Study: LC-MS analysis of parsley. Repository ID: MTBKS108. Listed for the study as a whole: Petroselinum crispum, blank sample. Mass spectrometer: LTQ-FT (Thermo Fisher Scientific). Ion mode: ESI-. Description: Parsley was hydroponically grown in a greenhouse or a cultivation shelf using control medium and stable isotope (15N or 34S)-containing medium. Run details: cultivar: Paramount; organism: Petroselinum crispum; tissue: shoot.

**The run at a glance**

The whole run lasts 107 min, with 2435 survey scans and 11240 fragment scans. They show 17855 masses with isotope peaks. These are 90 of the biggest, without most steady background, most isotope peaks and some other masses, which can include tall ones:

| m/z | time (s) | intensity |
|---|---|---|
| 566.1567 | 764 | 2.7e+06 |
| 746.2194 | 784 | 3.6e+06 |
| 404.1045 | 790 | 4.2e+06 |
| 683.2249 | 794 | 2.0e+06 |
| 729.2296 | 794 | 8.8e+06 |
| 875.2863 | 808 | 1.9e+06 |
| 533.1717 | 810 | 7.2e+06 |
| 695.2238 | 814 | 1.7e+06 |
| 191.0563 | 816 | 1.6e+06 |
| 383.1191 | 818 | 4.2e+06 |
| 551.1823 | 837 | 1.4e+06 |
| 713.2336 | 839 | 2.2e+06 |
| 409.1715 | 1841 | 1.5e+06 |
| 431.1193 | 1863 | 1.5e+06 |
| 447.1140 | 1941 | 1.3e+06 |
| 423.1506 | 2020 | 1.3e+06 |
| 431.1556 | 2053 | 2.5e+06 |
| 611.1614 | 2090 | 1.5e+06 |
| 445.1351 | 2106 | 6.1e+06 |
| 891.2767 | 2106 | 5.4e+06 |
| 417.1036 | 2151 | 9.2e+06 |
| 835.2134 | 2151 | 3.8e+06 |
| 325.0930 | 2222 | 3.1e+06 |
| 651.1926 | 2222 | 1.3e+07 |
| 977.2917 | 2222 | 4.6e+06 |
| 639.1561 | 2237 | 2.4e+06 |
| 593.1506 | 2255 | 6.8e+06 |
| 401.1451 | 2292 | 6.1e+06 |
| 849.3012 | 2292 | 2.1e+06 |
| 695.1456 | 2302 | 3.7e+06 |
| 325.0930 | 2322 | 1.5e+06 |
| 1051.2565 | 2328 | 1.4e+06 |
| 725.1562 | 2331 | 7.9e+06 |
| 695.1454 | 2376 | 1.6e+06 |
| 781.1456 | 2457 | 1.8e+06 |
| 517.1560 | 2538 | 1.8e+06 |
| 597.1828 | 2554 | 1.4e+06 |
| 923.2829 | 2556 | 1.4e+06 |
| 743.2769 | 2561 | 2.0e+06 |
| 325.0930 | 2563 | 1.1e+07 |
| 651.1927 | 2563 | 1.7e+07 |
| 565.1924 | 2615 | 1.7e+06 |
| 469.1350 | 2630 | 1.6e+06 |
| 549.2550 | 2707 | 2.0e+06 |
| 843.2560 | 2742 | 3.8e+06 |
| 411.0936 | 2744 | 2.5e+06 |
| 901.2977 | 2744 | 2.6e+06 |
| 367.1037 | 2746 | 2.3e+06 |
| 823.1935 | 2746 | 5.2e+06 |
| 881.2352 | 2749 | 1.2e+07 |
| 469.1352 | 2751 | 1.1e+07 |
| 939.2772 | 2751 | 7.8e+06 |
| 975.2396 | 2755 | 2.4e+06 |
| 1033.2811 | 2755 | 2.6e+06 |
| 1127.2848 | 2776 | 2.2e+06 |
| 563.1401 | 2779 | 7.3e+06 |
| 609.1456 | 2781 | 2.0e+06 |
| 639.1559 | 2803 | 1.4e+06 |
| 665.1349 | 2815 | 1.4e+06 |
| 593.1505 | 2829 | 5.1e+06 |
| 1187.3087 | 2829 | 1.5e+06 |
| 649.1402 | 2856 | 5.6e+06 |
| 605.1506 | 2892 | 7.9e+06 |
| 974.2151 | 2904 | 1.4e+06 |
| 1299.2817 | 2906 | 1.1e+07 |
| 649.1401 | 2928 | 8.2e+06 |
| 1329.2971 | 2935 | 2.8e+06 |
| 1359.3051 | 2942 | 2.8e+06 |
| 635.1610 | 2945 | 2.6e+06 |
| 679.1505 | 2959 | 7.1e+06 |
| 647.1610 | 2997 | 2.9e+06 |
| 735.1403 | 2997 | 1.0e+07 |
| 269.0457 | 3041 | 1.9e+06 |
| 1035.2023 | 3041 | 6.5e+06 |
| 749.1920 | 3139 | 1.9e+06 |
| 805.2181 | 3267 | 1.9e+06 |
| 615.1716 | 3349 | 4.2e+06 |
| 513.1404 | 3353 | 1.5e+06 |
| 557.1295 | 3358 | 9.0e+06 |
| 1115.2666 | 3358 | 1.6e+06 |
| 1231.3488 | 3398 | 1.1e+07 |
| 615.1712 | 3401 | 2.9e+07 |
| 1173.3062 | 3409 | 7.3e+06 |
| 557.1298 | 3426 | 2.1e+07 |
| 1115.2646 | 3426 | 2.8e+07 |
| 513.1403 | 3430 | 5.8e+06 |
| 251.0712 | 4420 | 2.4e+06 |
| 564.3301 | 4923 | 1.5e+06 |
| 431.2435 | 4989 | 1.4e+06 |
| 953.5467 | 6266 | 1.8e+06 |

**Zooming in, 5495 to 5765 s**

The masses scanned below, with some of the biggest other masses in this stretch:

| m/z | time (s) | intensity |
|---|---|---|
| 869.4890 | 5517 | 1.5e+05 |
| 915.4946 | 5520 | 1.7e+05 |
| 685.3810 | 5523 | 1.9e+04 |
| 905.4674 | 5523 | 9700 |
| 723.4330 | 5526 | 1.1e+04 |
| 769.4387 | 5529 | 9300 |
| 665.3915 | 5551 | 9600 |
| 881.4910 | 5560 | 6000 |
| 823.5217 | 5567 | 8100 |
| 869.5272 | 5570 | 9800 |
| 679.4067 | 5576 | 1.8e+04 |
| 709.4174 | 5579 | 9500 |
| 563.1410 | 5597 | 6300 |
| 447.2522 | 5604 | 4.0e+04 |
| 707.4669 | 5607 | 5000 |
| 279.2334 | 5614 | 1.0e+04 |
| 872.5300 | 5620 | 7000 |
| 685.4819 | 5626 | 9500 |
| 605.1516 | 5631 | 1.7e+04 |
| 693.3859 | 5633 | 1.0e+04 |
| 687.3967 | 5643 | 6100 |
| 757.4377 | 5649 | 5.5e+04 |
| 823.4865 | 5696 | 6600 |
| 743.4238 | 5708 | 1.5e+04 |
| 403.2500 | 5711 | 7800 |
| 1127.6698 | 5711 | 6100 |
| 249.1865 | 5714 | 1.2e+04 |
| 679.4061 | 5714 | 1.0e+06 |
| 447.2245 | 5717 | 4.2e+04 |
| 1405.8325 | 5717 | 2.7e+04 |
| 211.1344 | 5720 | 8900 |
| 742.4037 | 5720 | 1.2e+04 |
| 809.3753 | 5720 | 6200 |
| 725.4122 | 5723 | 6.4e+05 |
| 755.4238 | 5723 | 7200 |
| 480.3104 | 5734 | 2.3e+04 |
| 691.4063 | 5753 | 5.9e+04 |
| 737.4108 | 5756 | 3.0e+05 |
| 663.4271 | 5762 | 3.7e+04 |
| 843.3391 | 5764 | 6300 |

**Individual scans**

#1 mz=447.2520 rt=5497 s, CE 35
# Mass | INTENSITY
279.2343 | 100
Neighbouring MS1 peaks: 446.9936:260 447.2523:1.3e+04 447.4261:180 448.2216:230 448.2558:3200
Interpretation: Ion formula probably C22H40O7P-. (p = 0.54).
Candidates for C22H41O7P [M-H]-, with the chance of each: CCCCCC=CCC=CCCCCCCCC(=O)OCC(O)COP(=O)(O)OC, p=0.26 | not listed, p=0.74
Fragment ions: 279.2343: C18H31O2- (C4H9O5P lost)

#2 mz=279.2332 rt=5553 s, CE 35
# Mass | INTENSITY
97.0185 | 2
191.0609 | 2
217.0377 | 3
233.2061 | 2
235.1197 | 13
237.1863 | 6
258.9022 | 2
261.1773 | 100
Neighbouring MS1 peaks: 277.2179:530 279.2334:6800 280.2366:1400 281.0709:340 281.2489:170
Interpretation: Ion formula probably C18H31O2-. Possibly formed in the source. Much of the strong signal is not assigned to this ion.

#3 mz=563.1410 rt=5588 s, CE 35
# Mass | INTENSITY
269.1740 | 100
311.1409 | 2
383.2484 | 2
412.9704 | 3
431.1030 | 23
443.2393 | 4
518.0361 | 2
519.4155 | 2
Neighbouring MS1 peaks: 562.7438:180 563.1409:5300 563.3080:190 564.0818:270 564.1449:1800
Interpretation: Composition C26H27O14-; not identified further. This scan alone may not settle the call.

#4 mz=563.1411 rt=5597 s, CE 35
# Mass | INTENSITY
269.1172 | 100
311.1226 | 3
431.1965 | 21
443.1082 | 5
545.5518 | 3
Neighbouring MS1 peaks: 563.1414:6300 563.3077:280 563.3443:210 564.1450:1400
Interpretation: Composition C26H27O14-; not identified further. This scan alone may not settle the call. (p = 0.97).
Candidates for C26H28O14 [M-H]-, with the chance of each: Apiin, O=c1cc(-c2ccc(O)cc2)oc2cc(OC3OC(CO)C(O)C(O)C3OC3OCC(O)(CO)C3O)cc(O)c12, p=0.12 | O=c1cc(-c2ccc(O)cc2)oc2cc(OC3OC(CO)C(OC4OCC(O)(CO)C4O)C(O)C3O)cc(O)c12, p=0.03 | not listed, p=0.85
Fragment ions: 269.1172: C17H17O3-

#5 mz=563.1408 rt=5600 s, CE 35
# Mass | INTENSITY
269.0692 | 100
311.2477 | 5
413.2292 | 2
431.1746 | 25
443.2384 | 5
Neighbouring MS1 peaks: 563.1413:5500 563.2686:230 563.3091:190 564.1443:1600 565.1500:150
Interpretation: Composition C26H27O14-; not identified further. This scan alone may not settle the call.

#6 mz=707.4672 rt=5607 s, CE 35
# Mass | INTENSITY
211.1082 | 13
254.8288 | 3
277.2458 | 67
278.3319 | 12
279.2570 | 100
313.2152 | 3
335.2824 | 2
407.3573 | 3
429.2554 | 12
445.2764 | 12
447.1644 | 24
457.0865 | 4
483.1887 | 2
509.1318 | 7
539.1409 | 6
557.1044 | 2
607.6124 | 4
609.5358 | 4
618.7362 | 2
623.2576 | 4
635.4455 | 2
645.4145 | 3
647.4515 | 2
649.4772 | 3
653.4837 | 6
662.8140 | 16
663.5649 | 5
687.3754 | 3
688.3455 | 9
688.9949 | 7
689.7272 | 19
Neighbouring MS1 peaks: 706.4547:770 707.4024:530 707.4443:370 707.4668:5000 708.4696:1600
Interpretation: Composition C40H68O8P-; not identified further. This scan alone may not settle the call. Much of the strong signal is not assigned to this ion.

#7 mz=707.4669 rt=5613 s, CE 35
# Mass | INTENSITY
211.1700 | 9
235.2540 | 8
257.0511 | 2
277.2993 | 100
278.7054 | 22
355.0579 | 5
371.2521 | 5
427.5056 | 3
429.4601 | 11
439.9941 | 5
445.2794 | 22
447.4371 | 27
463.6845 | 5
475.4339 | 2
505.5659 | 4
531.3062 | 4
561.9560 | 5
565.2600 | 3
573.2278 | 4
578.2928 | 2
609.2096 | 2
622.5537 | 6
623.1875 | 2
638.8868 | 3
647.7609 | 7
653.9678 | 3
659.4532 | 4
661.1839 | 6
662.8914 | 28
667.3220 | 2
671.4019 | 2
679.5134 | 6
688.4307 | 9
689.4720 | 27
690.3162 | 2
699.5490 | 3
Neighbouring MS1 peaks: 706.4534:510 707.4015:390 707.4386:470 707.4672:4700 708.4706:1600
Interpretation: Composition C40H68O8P-; not identified further. This scan alone may not settle the call. Much of the strong signal is not assigned to this ion.

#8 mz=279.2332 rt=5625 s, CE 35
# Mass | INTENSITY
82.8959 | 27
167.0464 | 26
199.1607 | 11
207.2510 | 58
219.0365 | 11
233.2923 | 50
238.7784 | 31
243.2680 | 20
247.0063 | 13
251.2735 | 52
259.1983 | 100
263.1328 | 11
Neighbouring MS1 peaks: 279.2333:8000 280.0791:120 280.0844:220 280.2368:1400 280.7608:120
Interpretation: Ion formula probably C18H31O2-. Possibly formed in the source. Much of the strong signal is not assigned to this ion.

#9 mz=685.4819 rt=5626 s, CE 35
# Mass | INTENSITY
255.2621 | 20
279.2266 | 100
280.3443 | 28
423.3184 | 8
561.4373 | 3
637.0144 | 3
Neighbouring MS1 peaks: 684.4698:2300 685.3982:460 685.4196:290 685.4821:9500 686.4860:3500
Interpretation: Ion formula probably C38H70O8P-. This scan alone may not settle the call.

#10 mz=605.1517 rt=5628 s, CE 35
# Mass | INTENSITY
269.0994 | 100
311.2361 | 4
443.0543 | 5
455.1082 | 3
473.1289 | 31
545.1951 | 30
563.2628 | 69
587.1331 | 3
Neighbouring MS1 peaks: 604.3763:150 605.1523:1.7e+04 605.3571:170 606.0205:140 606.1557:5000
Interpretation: Ion formula probably C28H29O15-. This scan alone may not settle the call.

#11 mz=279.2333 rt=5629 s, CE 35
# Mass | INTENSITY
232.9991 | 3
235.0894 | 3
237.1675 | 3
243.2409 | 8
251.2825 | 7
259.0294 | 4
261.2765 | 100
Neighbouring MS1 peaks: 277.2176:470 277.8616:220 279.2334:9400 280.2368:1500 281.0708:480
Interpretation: Ion formula probably C18H31O2-. Much of the strong signal is not assigned to this ion.

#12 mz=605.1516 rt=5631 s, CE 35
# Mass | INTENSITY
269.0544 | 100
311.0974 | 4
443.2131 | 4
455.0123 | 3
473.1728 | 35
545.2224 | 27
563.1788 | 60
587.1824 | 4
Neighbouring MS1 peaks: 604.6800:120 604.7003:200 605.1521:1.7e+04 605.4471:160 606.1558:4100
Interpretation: Ion formula probably C28H29O15-. This scan alone may not settle the call. Much of the strong signal is not assigned to this ion.

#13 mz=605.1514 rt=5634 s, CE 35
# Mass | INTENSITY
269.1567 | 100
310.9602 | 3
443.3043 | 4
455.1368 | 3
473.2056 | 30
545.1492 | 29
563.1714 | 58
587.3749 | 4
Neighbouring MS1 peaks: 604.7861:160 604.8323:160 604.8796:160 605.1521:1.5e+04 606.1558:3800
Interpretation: Ion formula probably C28H29O15-. This scan alone may not settle the call.

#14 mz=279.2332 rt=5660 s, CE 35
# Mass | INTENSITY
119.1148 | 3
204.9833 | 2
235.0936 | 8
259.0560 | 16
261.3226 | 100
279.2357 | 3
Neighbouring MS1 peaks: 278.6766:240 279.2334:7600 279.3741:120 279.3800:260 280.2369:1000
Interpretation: Ion formula probably C18H31O2-. This scan alone may not settle the call. Much of the strong signal is not assigned to this ion.

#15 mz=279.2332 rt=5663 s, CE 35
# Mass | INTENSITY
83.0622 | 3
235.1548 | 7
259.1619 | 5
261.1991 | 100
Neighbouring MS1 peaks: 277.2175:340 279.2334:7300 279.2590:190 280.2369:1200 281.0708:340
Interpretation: Ion formula probably C18H31O2-. This scan alone may not settle the call. Much of the strong signal is not assigned to this ion.

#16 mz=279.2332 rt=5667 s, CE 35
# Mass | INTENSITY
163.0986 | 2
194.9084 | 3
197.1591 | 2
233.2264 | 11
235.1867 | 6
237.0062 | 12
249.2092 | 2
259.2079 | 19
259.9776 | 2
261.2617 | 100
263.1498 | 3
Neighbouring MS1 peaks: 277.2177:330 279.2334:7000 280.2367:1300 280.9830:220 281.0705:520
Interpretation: Ion formula probably C18H31O2-. Much of the strong signal is not assigned to this ion.

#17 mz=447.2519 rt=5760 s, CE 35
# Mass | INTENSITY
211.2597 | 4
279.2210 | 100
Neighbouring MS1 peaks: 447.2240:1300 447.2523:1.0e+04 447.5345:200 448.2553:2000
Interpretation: Ion formula probably C22H40O7P-. This scan alone may not settle the call. Much of the strong signal is not assigned to this ion.

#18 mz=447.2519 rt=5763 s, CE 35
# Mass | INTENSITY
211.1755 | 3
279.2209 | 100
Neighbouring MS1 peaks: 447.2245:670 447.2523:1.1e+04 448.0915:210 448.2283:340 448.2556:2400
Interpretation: Ion formula probably C22H40O7P-. This scan alone may not settle the call. Much of the strong signal is not assigned to this ion.

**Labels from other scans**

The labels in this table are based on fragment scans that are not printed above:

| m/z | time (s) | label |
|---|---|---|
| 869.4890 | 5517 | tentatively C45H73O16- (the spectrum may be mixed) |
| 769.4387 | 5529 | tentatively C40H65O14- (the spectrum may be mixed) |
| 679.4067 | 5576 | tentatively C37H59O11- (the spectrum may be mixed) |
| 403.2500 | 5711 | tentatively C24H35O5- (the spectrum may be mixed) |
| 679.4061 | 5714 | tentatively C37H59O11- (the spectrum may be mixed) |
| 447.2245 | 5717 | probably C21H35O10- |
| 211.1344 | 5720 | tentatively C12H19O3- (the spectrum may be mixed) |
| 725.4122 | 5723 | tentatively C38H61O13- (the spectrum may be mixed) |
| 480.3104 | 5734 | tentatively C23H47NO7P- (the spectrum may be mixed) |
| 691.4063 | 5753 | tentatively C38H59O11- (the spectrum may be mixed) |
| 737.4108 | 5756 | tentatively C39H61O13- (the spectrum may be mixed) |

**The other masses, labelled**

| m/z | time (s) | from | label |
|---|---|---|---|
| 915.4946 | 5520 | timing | probably [M+HCOO]- of the molecule that gives 869.4890 (tentatively C45H74O16) |
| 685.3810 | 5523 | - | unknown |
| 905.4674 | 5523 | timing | probably [M+Cl]- of the molecule that gives 869.4890 (tentatively C45H74O16) |
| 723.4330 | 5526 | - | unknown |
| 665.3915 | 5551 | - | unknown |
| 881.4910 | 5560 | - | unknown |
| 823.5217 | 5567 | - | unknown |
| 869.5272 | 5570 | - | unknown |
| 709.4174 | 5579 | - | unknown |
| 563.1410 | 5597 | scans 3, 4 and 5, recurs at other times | probably C26H27O14- (perhaps background, or a peak's tail) |
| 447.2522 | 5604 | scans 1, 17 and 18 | tentatively C22H40O7P- |
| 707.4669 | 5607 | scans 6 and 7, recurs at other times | probably C40H68O8P- (the spectrum may be mixed) (perhaps background, or a peak's tail) |
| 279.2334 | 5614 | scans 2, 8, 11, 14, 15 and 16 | tentatively C18H31O2- (the spectrum may be mixed) |
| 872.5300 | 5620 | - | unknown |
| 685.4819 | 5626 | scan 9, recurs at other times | tentatively C38H70O8P- (perhaps background, or a peak's tail) |
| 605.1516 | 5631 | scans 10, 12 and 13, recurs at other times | tentatively C28H29O15- (perhaps background, or a peak's tail) |
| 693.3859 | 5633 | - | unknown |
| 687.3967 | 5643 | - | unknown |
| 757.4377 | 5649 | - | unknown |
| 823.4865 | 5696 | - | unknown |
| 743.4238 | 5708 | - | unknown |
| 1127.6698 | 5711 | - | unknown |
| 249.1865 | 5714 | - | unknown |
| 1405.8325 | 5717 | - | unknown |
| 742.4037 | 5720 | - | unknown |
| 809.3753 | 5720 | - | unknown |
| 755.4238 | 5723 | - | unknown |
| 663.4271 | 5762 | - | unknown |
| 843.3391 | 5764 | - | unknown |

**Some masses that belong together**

- At 5517 s, 3 masses probably come from one molecule, C45H74O16: 869.4890 [M-H]-, 915.4946 [M+HCOO]- and 905.4674 [M+Cl]-.